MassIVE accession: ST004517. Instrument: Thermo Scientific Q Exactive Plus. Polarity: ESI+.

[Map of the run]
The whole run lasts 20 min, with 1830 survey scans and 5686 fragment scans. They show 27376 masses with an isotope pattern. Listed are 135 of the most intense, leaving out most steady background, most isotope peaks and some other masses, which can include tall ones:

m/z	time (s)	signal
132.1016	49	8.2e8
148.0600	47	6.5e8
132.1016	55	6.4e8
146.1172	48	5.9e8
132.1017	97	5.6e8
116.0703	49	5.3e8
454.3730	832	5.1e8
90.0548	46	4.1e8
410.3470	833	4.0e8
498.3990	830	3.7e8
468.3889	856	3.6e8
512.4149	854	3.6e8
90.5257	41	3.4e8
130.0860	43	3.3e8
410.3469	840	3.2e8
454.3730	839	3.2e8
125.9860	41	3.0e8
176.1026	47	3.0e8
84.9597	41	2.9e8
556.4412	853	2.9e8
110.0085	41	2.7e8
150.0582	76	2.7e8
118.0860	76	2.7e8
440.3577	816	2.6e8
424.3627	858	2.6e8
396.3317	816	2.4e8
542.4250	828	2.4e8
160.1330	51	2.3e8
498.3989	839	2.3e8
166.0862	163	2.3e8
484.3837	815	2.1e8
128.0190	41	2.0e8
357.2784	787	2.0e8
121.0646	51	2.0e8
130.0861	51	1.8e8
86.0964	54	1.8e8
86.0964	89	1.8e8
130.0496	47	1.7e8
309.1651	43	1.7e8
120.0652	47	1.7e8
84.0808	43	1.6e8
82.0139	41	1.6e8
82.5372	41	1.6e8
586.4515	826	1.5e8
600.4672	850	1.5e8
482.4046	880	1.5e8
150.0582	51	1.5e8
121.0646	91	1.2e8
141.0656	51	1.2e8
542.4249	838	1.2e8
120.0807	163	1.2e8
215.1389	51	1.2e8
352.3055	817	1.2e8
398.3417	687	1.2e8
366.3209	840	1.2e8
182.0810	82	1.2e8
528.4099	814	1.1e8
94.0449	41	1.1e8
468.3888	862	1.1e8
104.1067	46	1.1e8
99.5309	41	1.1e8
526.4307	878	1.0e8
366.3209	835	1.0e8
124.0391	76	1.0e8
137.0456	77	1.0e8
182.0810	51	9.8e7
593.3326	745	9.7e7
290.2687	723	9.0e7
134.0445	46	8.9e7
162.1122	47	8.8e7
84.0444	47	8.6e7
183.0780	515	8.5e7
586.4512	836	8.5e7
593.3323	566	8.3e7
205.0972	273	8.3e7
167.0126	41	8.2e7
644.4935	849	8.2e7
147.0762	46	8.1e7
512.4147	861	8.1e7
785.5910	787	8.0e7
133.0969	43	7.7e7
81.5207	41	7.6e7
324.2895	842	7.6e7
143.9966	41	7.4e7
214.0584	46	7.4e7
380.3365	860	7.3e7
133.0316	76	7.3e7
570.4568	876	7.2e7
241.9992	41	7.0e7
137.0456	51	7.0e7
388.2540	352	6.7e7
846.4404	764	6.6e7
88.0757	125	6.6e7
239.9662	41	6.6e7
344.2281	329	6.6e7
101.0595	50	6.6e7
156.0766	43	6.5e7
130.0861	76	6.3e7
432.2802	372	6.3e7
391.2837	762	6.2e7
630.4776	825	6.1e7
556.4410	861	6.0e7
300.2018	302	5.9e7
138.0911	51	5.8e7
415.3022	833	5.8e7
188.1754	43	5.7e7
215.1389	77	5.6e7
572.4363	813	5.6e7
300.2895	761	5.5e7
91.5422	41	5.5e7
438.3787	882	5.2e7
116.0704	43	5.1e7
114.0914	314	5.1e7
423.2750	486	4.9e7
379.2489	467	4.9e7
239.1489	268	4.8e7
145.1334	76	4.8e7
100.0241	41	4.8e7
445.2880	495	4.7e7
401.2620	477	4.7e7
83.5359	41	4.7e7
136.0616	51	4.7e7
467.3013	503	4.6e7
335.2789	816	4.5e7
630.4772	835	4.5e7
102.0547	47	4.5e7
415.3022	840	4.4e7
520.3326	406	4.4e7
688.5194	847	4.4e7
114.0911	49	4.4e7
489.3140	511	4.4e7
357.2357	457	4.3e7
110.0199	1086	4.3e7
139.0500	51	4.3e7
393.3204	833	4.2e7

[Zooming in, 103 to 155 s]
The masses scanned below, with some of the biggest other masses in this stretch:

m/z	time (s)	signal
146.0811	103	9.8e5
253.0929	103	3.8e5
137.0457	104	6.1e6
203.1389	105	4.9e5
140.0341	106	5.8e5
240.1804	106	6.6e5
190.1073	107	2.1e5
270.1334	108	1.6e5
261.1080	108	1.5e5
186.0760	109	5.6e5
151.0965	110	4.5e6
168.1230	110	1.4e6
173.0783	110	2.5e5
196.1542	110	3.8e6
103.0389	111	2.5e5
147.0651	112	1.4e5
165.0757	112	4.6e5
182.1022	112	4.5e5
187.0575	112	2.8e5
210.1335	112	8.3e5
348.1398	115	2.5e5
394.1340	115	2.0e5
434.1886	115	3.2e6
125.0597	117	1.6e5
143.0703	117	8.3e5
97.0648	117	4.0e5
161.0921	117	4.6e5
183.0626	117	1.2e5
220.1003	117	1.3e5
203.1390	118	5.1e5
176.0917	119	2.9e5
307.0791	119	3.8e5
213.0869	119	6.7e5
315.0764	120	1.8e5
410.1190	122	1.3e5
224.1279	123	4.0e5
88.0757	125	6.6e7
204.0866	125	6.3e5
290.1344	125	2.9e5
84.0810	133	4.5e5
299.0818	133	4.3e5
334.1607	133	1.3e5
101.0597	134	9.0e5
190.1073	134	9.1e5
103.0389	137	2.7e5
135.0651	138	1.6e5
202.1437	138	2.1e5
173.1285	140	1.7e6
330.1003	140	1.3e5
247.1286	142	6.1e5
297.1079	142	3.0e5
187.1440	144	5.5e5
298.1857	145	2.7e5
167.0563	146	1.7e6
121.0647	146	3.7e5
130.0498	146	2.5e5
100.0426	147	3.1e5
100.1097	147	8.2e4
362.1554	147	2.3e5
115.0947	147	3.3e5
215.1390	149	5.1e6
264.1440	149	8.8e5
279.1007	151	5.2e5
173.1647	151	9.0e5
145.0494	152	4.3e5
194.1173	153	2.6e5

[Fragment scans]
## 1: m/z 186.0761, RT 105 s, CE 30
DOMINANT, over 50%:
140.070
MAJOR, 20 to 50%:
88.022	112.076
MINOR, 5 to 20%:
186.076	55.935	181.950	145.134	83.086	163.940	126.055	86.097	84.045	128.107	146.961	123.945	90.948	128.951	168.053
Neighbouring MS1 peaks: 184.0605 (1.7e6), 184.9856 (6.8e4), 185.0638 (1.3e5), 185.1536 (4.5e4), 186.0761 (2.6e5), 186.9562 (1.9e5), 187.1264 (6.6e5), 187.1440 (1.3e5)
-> Ion formula C8H12NO4+; adduct and structure open. (p = 1.00).
Peak assignments:
- 186.076: C8H12NO4+ precursor
- 140.070: C7H10NO2+ loss of CH2O2
- 126.055: C6H8NO2+ loss of C2H4O2
- 112.076: C6H10NO+ loss of C2H2O3
- 86.097: C5H12N+ loss of C3O4
- 84.045: C4H6NO+ loss of C4H6O3
- 83.086: C6H11+ loss of C2HNO4

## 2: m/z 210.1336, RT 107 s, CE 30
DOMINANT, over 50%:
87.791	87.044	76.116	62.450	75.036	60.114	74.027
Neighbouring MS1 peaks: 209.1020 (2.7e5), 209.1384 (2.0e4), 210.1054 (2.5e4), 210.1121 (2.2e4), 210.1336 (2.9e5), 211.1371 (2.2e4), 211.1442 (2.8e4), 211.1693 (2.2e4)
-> Ion formula probably C8H20NO5+. A better scan would help confirm this. Much of the strong signal is not assigned to this ion.

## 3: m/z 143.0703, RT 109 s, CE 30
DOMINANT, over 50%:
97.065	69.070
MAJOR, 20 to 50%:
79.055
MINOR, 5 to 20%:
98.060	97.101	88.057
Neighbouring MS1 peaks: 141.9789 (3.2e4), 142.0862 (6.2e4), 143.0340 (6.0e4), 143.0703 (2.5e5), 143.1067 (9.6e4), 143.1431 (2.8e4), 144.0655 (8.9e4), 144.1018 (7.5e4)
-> Ion formula C7H11O3+; adduct and structure open. (p = 1.00).
Peak assignments:
- 97.065: C6H9O+ loss of CH2O2
- 79.055: C6H7+ loss of CH2O2 + H2O
- 69.070: C5H9+ loss of C2H2O3

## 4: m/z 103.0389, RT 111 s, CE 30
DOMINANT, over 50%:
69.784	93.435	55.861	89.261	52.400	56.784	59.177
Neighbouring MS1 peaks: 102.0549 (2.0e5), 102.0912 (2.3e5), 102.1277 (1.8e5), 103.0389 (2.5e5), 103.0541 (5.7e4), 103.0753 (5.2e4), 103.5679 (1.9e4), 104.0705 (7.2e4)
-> Ion formula probably C4H7O3+. A better scan would help confirm this. Much of the strong signal is not assigned to this ion.

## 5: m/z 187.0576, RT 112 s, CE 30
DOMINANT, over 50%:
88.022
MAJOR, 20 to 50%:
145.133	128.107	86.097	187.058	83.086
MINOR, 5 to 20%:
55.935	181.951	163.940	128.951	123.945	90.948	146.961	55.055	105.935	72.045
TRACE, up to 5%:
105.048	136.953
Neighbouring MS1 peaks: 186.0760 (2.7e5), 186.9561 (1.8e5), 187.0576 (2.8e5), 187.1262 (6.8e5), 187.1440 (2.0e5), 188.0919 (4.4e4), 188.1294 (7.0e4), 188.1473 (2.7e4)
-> Small ions: 55.055 C4H7+. No confident formula. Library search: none. The spectrum may be mixed.

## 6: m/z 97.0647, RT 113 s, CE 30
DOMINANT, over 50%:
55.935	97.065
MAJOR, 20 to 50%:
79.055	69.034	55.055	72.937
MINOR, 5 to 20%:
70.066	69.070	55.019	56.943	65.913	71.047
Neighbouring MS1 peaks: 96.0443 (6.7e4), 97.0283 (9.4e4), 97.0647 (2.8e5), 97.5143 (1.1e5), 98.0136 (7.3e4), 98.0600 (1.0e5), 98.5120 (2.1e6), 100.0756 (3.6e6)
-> Mass differences fit H2O to 79.055, C2H4 to 69.034, C2H2O to 55.055. Small ions: 79.055 C6H7+, 69.070 C5H9+, 69.034 C4H5O+, 55.055 C4H7+, 55.019 C3H3O+. No confident formula. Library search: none. The spectrum may be mixed.

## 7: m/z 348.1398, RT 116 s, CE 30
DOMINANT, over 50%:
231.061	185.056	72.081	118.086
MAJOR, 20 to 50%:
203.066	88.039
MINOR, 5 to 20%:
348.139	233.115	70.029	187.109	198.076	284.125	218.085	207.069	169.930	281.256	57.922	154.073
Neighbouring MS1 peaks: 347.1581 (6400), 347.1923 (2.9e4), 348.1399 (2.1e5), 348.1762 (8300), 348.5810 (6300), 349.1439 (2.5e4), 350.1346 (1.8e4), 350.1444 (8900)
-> [M+H]+ of C13H21N3O8; a weak lead is Asp-Asp-Val, CC(C)C(NC(=O)C(CC(=O)O)NC(=O)C(N)CC(=O)O)C(=O)O or something close to it. (p = 0.53).
Peak assignments:
- 348.139: C13H22N3O8+ precursor
- 284.125: C12H18N3O5+ loss of CH2O2 + H2O
- 231.061: C8H11N2O6+ loss of C5H11NO2
- 203.066: C7H11N2O5+ loss of C6H11NO3
- 198.076: C9H12NO4+ loss of C4H10N2O4
- 185.056: C7H9N2O4+ loss of C6H13NO4
- 118.086: C5H12NO2+
- 88.039: C3H6NO2+
- 72.081: C4H10N+
- 70.029: C3H4NO+

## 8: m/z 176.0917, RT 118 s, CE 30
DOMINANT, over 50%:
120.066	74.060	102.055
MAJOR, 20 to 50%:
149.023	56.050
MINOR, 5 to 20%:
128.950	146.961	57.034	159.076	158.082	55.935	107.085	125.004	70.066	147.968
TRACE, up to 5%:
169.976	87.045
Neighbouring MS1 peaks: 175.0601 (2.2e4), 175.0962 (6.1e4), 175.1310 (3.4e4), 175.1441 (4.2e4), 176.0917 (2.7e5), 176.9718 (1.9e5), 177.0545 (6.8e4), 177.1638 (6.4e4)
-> Likely formula C7H13NO4 ([M+H]+, ion C7H14NO4+). (p = 0.97).
Peak assignments:
- 158.082: C7H12NO3+ loss of H2O
- 120.066: C4H10NO3+ loss of C3H4O
- 102.055: C4H8NO2+ loss of C3H6O2
- 87.045: C4H7O2+ loss of C3H7NO2
- 74.060: C3H8NO+ loss of C4H6O3
- 70.066: C4H8N+ loss of C3H6O4
- 57.034: C3H5O+ loss of C4H9NO3
- 56.050: C3H6N+ loss of C4H8O4

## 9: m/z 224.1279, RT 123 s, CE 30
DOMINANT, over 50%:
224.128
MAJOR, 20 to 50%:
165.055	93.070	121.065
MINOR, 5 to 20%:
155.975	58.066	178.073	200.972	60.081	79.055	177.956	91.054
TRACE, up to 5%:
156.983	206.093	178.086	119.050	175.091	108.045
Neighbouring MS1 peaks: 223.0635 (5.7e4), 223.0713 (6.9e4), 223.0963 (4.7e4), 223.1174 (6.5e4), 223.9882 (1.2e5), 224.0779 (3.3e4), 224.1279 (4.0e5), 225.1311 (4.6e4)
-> Ion formula C12H18NO3+; adduct and structure open. (p = 1.00).
Peak assignments:
- 224.128: C12H18NO3+ precursor
- 178.086: C10H12NO2+ loss of C2H6O
- 165.055: C9H9O3+ loss of C3H9N
- 121.065: C8H9O+ loss of C4H9NO2
- 119.050: C8H7O+ loss of C4H11NO2
- 108.045: C6H6NO+ loss of C6H12O2
- 93.070: C7H9+ loss of C5H9NO3
- 91.054: C7H7+ loss of C5H11NO3
- 79.055: C6H7+ loss of C6H11NO3
- 60.081: C3H10N+ loss of C9H8O3
- 58.066: C3H8N+ loss of C9H10O3

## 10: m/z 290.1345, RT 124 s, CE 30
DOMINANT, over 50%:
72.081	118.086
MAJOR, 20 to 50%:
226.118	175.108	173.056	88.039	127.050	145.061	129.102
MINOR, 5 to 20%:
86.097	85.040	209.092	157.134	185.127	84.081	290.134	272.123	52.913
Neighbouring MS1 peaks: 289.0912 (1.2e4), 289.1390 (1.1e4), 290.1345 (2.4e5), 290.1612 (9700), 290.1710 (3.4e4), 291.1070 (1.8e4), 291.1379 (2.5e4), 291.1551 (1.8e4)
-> Likely formula C11H19N3O6 ([M+H]+, ion C11H20N3O6+). (p = 0.98).
Candidates for C11H19N3O6 [M+H]+, with the chance of each:
- Asp-Gly-Val, CC(C)C(NC(=O)CNC(=O)C(N)CC(=O)O)C(=O)O 0.43
- something else 0.57
Peak assignments:
- 290.134: C11H20N3O6+ precursor
- 226.118: C10H16N3O3+ loss of CH2O2 + H2O
- 209.092: C10H13N2O3+
- 175.108: C7H15N2O3+ loss of C4H5NO3
- 173.056: C6H9N2O4+ loss of C5H11NO2
- 157.134: C8H17N2O+ loss of C3H3NO5
- 145.061: C5H9N2O3+ loss of C6H11NO3
- 129.102: C6H13N2O+ loss of C5H7NO5
- 127.050: C5H7N2O2+ loss of C6H13NO4
- 118.086: C5H12NO2+ loss of C6H8N2O4
- 88.039: C3H6NO2+
- 86.097: C5H12N+
- 85.040: C3H5N2O+
- 84.081: C5H10N+
- 72.081: C4H10N+

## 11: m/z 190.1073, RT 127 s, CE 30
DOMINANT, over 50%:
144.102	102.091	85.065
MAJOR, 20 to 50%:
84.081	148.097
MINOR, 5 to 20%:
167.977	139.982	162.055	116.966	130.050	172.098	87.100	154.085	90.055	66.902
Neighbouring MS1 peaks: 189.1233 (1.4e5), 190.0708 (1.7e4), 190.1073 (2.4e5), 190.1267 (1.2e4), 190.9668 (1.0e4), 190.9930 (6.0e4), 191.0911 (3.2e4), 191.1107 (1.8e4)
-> Ion formula C8H16NO4+; adduct and structure open. (p = 1.00).
Peak assignments:
- 172.098: C8H14NO3+ loss of H2O
- 148.097: C6H14NO3+ loss of C2H2O
- 144.102: C7H14NO2+ loss of CH2O2
- 130.050: C5H8NO3+ loss of C3H8O
- 102.091: C5H12NO+ loss of C3H4O3
- 90.055: C3H8NO2+ loss of C5H8O2
- 85.065: C5H9O+ loss of C3H7NO3
- 84.081: C5H10N+ loss of C3H6O4

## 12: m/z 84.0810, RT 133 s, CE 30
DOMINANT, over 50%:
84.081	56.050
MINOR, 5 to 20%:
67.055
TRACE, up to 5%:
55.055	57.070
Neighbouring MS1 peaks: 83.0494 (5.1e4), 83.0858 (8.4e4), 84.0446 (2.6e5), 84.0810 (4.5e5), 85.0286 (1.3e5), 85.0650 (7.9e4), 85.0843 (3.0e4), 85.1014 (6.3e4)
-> Ion formula C5H10N+; adduct and structure open. (p = 1.00).
Candidates, with the chance of each:
- Prolinol, OCC1CCCN1 as [M+H-H2O]+ 0.21
- piperidin-3-ol, OC1CCCNC1 as [M+H-H2O]+ 0.10
- Tetrahydropyridine, C1=CNCCC1 as [M+H]+ 0.05
- something else 0.64
Peak assignments:
- 84.081: C5H10N+ precursor
- 67.055: C5H7+ loss of NH3
- 56.050: C3H6N+ loss of C2H4
- 55.055: C4H7+ loss of CH3N

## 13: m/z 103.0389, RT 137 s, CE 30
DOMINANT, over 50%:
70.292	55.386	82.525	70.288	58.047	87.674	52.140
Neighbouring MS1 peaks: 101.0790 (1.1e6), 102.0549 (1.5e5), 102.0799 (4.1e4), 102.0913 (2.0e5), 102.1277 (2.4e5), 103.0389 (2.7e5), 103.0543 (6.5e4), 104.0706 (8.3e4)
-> Ion formula probably C4H7O3+. A better scan would help confirm this. Much of the strong signal is not assigned to this ion.

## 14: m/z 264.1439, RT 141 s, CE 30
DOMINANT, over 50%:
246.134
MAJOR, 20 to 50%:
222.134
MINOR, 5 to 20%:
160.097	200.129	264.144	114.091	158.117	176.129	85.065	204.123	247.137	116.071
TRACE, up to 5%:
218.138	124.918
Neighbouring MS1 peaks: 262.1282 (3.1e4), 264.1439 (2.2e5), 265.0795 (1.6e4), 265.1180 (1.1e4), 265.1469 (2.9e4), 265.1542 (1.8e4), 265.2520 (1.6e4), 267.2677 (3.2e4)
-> Ion formula probably C11H22NO6+. (p = 0.87).
Peak assignments:
- 264.144: C11H22NO6+ precursor
- 246.134: C11H20NO5+ loss of H2O
- 222.134: C9H20NO5+ loss of C2H2O
- 218.138: C10H20NO4+ loss of CH2O2
- 204.123: C9H18NO4+ loss of C2H4O2
- 200.129: C10H18NO3+ loss of CH2O2 + H2O
- 176.129: C8H18NO3+ loss of C3H4O3
- 160.097: C7H14NO3+ loss of C4H8O3
- 158.117: C8H16NO2+ loss of C3H6O4
- 116.071: C5H10NO2+ loss of C6H12O4
- 114.091: C6H12NO+ loss of C5H10O5
- 85.065: C5H9O+ loss of C6H13NO5

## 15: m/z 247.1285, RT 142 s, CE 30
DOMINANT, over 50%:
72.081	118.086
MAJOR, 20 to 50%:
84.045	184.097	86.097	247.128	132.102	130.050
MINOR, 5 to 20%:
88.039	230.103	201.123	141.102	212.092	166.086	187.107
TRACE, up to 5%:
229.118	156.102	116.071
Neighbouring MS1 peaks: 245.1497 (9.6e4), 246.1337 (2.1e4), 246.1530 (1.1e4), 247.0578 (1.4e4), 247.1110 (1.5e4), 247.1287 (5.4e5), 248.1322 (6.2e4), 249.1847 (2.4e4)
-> Tentatively gamma-glutamylvaline, CC(C)C(NC(=O)CCC(N)C(=O)O)C(=O)O (C10H18N2O5, [M+H]+). (p = 0.68).
Candidates for C10H18N2O5 [M+H]+, with the chance of each:
- gamma-glutamylvaline, CC(C)C(NC(=O)CCC(N)C(=O)O)C(=O)O 0.68
- 2-amino-5-[[(1S)-1-carboxybutyl]amino]-5-oxopentanoic acid, CCCC(NC(=O)CCC(N)C(=O)O)C(=O)O 0.04
- something else 0.28
Peak assignments:
- 247.128: C10H19N2O5+ precursor
- 230.103: C10H16NO5+ loss of NH3
- 229.118: C10H17N2O4+ loss of H2O
- 212.092: C10H14NO4+ loss of H2O + NH3
- 201.123: C9H17N2O3+ loss of CH2O2
- 187.107: C8H15N2O3+ loss of C2H4O2
- 184.097: C9H14NO3+ loss of CH5NO2
- 166.086: C9H12NO2+
- 156.102: C8H14NO2+ loss of C2H5NO3
- 141.102: C7H13N2O+ loss of C3H6O4
- 132.102: C6H14NO2+ loss of C4H5NO3
- 130.050: C5H8NO3+ loss of C5H11NO2
- 118.086: C5H12NO2+ loss of C5H7NO3
- 88.039: C3H6NO2+ loss of C7H13NO3
- 86.097: C5H12N+ loss of C5H7NO5
- 84.045: C4H6NO+ loss of C6H13NO4
- 72.081: C4H10N+ loss of C6H9NO5

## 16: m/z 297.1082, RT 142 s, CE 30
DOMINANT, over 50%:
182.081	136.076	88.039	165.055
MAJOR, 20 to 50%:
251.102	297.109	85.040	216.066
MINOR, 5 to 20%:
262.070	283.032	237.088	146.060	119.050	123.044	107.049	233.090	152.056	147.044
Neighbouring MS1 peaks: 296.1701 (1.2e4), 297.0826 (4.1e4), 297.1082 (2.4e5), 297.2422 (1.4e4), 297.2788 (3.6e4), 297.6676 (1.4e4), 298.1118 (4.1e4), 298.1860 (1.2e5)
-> [M+H]+ of C13H16N2O6; a weak lead is Aspartyltyrosine, NC(CC(=O)O)C(=O)NC(Cc1ccc(O)cc1)C(=O)O or something close to it. (p = 0.63).
Peak assignments:
- 297.109: C13H17N2O6+ precursor
- 262.070: C13H12NO5+ loss of H2O + NH3
- 251.102: C12H15N2O4+ loss of CH2O2
- 237.088: C11H13N2O4+ loss of C2H4O2
- 216.066: C12H10NO3+
- 182.081: C9H12NO3+ loss of C4H5NO3
- 165.055: C9H9O3+ loss of C4H8N2O3
- 152.056: C4H10NO5+ loss of C9H7NO
- 147.044: C9H7O2+ loss of C4H10N2O4
- 146.060: C9H8NO+ loss of C4H9NO5
- 136.076: C8H10NO+ loss of C5H7NO5
- 123.044: C7H7O2+ loss of C6H10N2O4
- 119.050: C8H7O+ loss of C5H10N2O5
- 107.049: C7H7O+ loss of C6H10N2O5
- 88.039: C3H6NO2+
- 85.040: C3H5N2O+

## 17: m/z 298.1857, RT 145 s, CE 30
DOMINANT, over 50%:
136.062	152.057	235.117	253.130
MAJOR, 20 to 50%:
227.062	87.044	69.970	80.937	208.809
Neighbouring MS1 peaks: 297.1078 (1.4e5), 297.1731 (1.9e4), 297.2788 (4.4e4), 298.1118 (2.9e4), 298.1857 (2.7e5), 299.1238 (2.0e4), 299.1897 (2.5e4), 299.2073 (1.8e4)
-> Ion formula probably C12H28NO7+. The call may need more than this one scan. Much of the strong signal is not assigned to this ion.

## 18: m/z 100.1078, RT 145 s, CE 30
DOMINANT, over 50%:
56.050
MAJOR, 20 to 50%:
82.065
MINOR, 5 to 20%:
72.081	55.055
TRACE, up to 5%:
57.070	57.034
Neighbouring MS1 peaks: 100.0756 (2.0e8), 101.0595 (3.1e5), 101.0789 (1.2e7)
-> No confident formula. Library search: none. The spectrum may be mixed.

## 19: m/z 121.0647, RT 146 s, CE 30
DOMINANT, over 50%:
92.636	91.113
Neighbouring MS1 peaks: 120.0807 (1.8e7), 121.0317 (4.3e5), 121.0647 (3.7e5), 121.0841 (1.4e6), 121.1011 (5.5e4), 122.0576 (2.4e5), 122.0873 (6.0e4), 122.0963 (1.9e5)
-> Ion formula probably C8H9O+. May be an in-source fragment. Much of the strong signal is not assigned to this ion. The spectrum may be mixed.

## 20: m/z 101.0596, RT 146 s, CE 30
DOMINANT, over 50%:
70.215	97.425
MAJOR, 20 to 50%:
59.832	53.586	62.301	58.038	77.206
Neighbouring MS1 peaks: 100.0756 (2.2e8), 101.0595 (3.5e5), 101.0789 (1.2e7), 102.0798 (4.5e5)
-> Ion formula probably C5H9O2+. Another ion of the same compound would help confirm this. Much of the strong signal is not assigned to this ion. The spectrum may be mixed.

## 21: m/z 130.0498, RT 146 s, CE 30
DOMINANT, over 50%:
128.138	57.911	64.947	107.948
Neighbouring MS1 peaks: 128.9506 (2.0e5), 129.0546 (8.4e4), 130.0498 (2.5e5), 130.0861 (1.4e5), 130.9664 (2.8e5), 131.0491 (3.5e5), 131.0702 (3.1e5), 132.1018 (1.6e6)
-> Ion formula probably C5H8NO3+. Much of the strong signal is not assigned to this ion.

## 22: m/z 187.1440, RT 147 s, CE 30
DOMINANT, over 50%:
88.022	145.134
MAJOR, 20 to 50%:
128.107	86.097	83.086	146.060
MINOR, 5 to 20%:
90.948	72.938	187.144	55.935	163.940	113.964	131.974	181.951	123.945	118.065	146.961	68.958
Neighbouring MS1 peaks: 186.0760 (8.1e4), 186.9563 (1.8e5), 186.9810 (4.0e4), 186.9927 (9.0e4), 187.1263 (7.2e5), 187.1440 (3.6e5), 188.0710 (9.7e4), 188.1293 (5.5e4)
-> Ion formula C9H19N2O2+; adduct and structure open. The spectrum may be mixed.

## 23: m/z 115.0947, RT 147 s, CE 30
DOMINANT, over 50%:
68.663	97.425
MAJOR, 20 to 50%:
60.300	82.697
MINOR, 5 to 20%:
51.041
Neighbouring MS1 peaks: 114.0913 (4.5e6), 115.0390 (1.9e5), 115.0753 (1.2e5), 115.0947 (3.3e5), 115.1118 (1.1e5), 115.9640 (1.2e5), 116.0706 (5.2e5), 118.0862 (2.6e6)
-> Ion formula probably C6H12NO+. The selected precursor is its M+1 isotope peak. The spectrum may be mixed.

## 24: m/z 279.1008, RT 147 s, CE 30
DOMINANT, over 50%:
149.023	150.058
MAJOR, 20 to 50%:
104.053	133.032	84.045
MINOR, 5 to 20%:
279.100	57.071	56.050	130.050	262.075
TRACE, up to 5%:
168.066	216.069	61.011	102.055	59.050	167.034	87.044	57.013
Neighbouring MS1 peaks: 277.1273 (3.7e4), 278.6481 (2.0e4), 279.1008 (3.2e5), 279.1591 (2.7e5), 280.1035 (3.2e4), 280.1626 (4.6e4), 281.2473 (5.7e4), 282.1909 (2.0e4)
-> Likely gamma-Glutamylmethionine, CSCCC(NC(=O)CCC(N)C(=O)O)C(=O)O (C10H18N2O5S, [M+H]+). (p = 0.80).
Candidates for C10H18N2O5S [M+H]+, with the chance of each:
- gamma-Glutamylmethionine, CSCCC(NC(=O)CCC(N)C(=O)O)C(=O)O 0.80
- something else 0.20
Peak assignments:
- 279.100: C10H19N2O5S+ precursor
- 262.075: C10H16NO5S+ loss of NH3
- 216.069: C9H14NO3S+ loss of CH5NO2
- 168.066: C8H10NO3+
- 150.058: C5H12NO2S+ (*NC(CCSC)C(=O)O)
- 149.023: C8H5O3+
- 133.032: C5H9O2S+ (*C(CCSC)C(=O)O)
- 130.050: C5H8NO3+ (*C(=O)CCC(N)C(=O)O)
- 104.053: C4H10NS+ loss of C6H9NO5
- 102.055: C4H8NO2+ (*CCC(N)C(=O)O)
- 84.045: C4H6NO+ loss of C6H13NO4S
- 61.011: C2H5S+
- 57.071: C4H9+
- 56.050: C3H6N+

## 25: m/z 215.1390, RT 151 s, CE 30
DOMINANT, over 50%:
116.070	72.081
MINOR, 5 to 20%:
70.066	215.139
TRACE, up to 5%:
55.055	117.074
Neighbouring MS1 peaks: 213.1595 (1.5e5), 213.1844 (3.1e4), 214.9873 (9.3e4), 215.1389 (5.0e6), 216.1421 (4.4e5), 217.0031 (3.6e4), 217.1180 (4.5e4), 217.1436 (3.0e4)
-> Valylproline, C10H18N2O3, [M+H]+, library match (level 2). SMILES CC(C)C(N)C(=O)N1CCCC1C(=O)O.
Peak assignments:
- 215.139: C10H19N2O3+ precursor
- 116.070: C5H10NO2+ (*N1CCCC1C(=O)O)
- 72.081: C4H10N+ valine immonium
- 70.066: C4H8N+ pyrrolinium (proline/pyrrolidine immonium)
- 55.055: C4H7+ loss of C6H12N2O3

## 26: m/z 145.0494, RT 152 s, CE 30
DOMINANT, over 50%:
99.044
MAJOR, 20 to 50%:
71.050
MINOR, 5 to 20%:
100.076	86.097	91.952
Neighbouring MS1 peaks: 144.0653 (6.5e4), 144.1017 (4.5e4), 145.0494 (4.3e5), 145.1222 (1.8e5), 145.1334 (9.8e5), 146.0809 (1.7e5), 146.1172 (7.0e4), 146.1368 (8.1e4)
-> Mass differences fit CH2O2 to 99.044, C2H2O3 to 71.050. Small ions: 99.044 C5H7O2+, 71.050 C4H7O+. No confident formula. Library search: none. The spectrum may be mixed.

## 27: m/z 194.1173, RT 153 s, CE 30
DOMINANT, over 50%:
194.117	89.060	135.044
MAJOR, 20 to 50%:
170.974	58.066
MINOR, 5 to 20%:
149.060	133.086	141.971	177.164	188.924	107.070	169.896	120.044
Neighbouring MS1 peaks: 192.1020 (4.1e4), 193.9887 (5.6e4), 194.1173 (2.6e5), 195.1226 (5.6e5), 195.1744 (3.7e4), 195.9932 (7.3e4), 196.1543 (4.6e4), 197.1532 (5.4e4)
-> Mass differences fit C2H7N to 149.060, C3H9N to 135.044. Small ions: 89.060 C4H9O2+, 58.066 C3H8N+. Often a marker: 89.060 (polyethylene glycol unit); isomers are possible. No confident formula. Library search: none.

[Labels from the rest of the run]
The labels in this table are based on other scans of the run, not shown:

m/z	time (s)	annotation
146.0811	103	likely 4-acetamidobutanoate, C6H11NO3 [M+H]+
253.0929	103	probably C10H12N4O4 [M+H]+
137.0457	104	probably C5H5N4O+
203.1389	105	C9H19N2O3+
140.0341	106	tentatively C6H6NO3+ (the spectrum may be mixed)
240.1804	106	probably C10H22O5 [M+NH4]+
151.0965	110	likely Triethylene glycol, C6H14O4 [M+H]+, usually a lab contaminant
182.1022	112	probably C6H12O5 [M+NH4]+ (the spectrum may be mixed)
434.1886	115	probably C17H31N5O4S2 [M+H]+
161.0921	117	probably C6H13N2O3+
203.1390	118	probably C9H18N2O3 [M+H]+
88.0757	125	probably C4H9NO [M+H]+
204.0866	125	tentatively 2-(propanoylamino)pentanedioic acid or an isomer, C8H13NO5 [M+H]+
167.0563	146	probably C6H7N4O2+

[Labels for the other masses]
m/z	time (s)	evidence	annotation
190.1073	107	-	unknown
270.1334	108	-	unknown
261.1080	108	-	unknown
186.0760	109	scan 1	C8H12NO4+
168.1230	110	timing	probably [M+NH4]+ of the molecule that gives 151.0965 (likely Triethylene glycol), usually a lab contaminant
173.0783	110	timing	probably [M+Na]+ of the molecule that gives 151.0965 (likely Triethylene glycol), usually a lab contaminant
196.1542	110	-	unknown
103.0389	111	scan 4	tentatively C4H7O3+ (the spectrum may be mixed)
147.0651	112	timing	probably [M+H-H2O]+ of the molecule that gives 182.1022 (C6H12O5)
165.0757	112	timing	probably [M+H]+ of the molecule that gives 182.1022 (C6H12O5)
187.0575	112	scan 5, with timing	probably [M+Na]+ of the molecule that gives 182.1022 (C6H12O5)
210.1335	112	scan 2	tentatively C8H20NO5+ (the spectrum may be mixed)
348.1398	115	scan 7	tentatively Asp-Asp-Val or an isomer, C13H21N3O8 [M+H]+
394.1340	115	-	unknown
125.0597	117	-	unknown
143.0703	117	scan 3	C7H11O3+
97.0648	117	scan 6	unknown
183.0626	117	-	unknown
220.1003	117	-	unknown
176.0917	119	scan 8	probably C7H13NO4 [M+H]+
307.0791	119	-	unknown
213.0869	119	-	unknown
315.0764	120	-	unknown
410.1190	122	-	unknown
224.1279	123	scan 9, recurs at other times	C12H18NO3+ (perhaps background, or a peak's tail)
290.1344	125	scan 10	probably C11H19N3O6 [M+H]+
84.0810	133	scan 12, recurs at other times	C5H10N+ (perhaps background, or a peak's tail)
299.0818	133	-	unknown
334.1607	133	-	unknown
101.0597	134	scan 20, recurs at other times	tentatively C5H9O2+ (the spectrum may be mixed) (perhaps background, or a peak's tail)
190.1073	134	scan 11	C8H16NO4+
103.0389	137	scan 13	tentatively C4H7O3+ (the spectrum may be mixed)
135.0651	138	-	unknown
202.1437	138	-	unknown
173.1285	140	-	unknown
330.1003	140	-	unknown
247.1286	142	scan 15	tentatively gamma-glutamylvaline, C10H18N2O5 [M+H]+
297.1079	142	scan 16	tentatively Aspartyltyrosine or an isomer, C13H16N2O6 [M+H]+
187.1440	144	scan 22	probably C9H19N2O2+ (the spectrum may be mixed)
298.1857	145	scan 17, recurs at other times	tentatively C12H28NO7+ (the spectrum may be mixed) (perhaps background, or a peak's tail)
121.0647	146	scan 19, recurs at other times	tentatively C8H9O+ (the spectrum may be mixed) (perhaps background, or a peak's tail)
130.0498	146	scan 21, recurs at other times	tentatively C5H8NO3+ (the spectrum may be mixed) (perhaps background, or a peak's tail)
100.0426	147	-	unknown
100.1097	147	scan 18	unknown
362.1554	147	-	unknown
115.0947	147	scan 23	perhaps an isotope peak of C6H12NO+
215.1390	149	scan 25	putatively Valylproline, C10H18N2O3 [M+H]+
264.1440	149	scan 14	tentatively C11H22NO6+
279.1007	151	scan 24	likely gamma-Glutamylmethionine, C10H18N2O5S [M+H]+
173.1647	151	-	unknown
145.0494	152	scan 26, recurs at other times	unknown (perhaps background, or a peak's tail)
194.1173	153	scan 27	unknown

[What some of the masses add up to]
- At 110 s, 3 masses probably come from one molecule, likely Triethylene glycol (C6H14O4), usually a lab contaminant: 151.0965 [M+H]+, 173.0783 [M+Na]+ and 168.1230 [M+NH4]+.
- At 112 s, 4 masses probably come from one molecule, C6H12O5: 182.1022 [M+NH4]+, 165.0757 [M+H]+, 187.0575 [M+Na]+ and 147.0651 [M+H-H2O]+.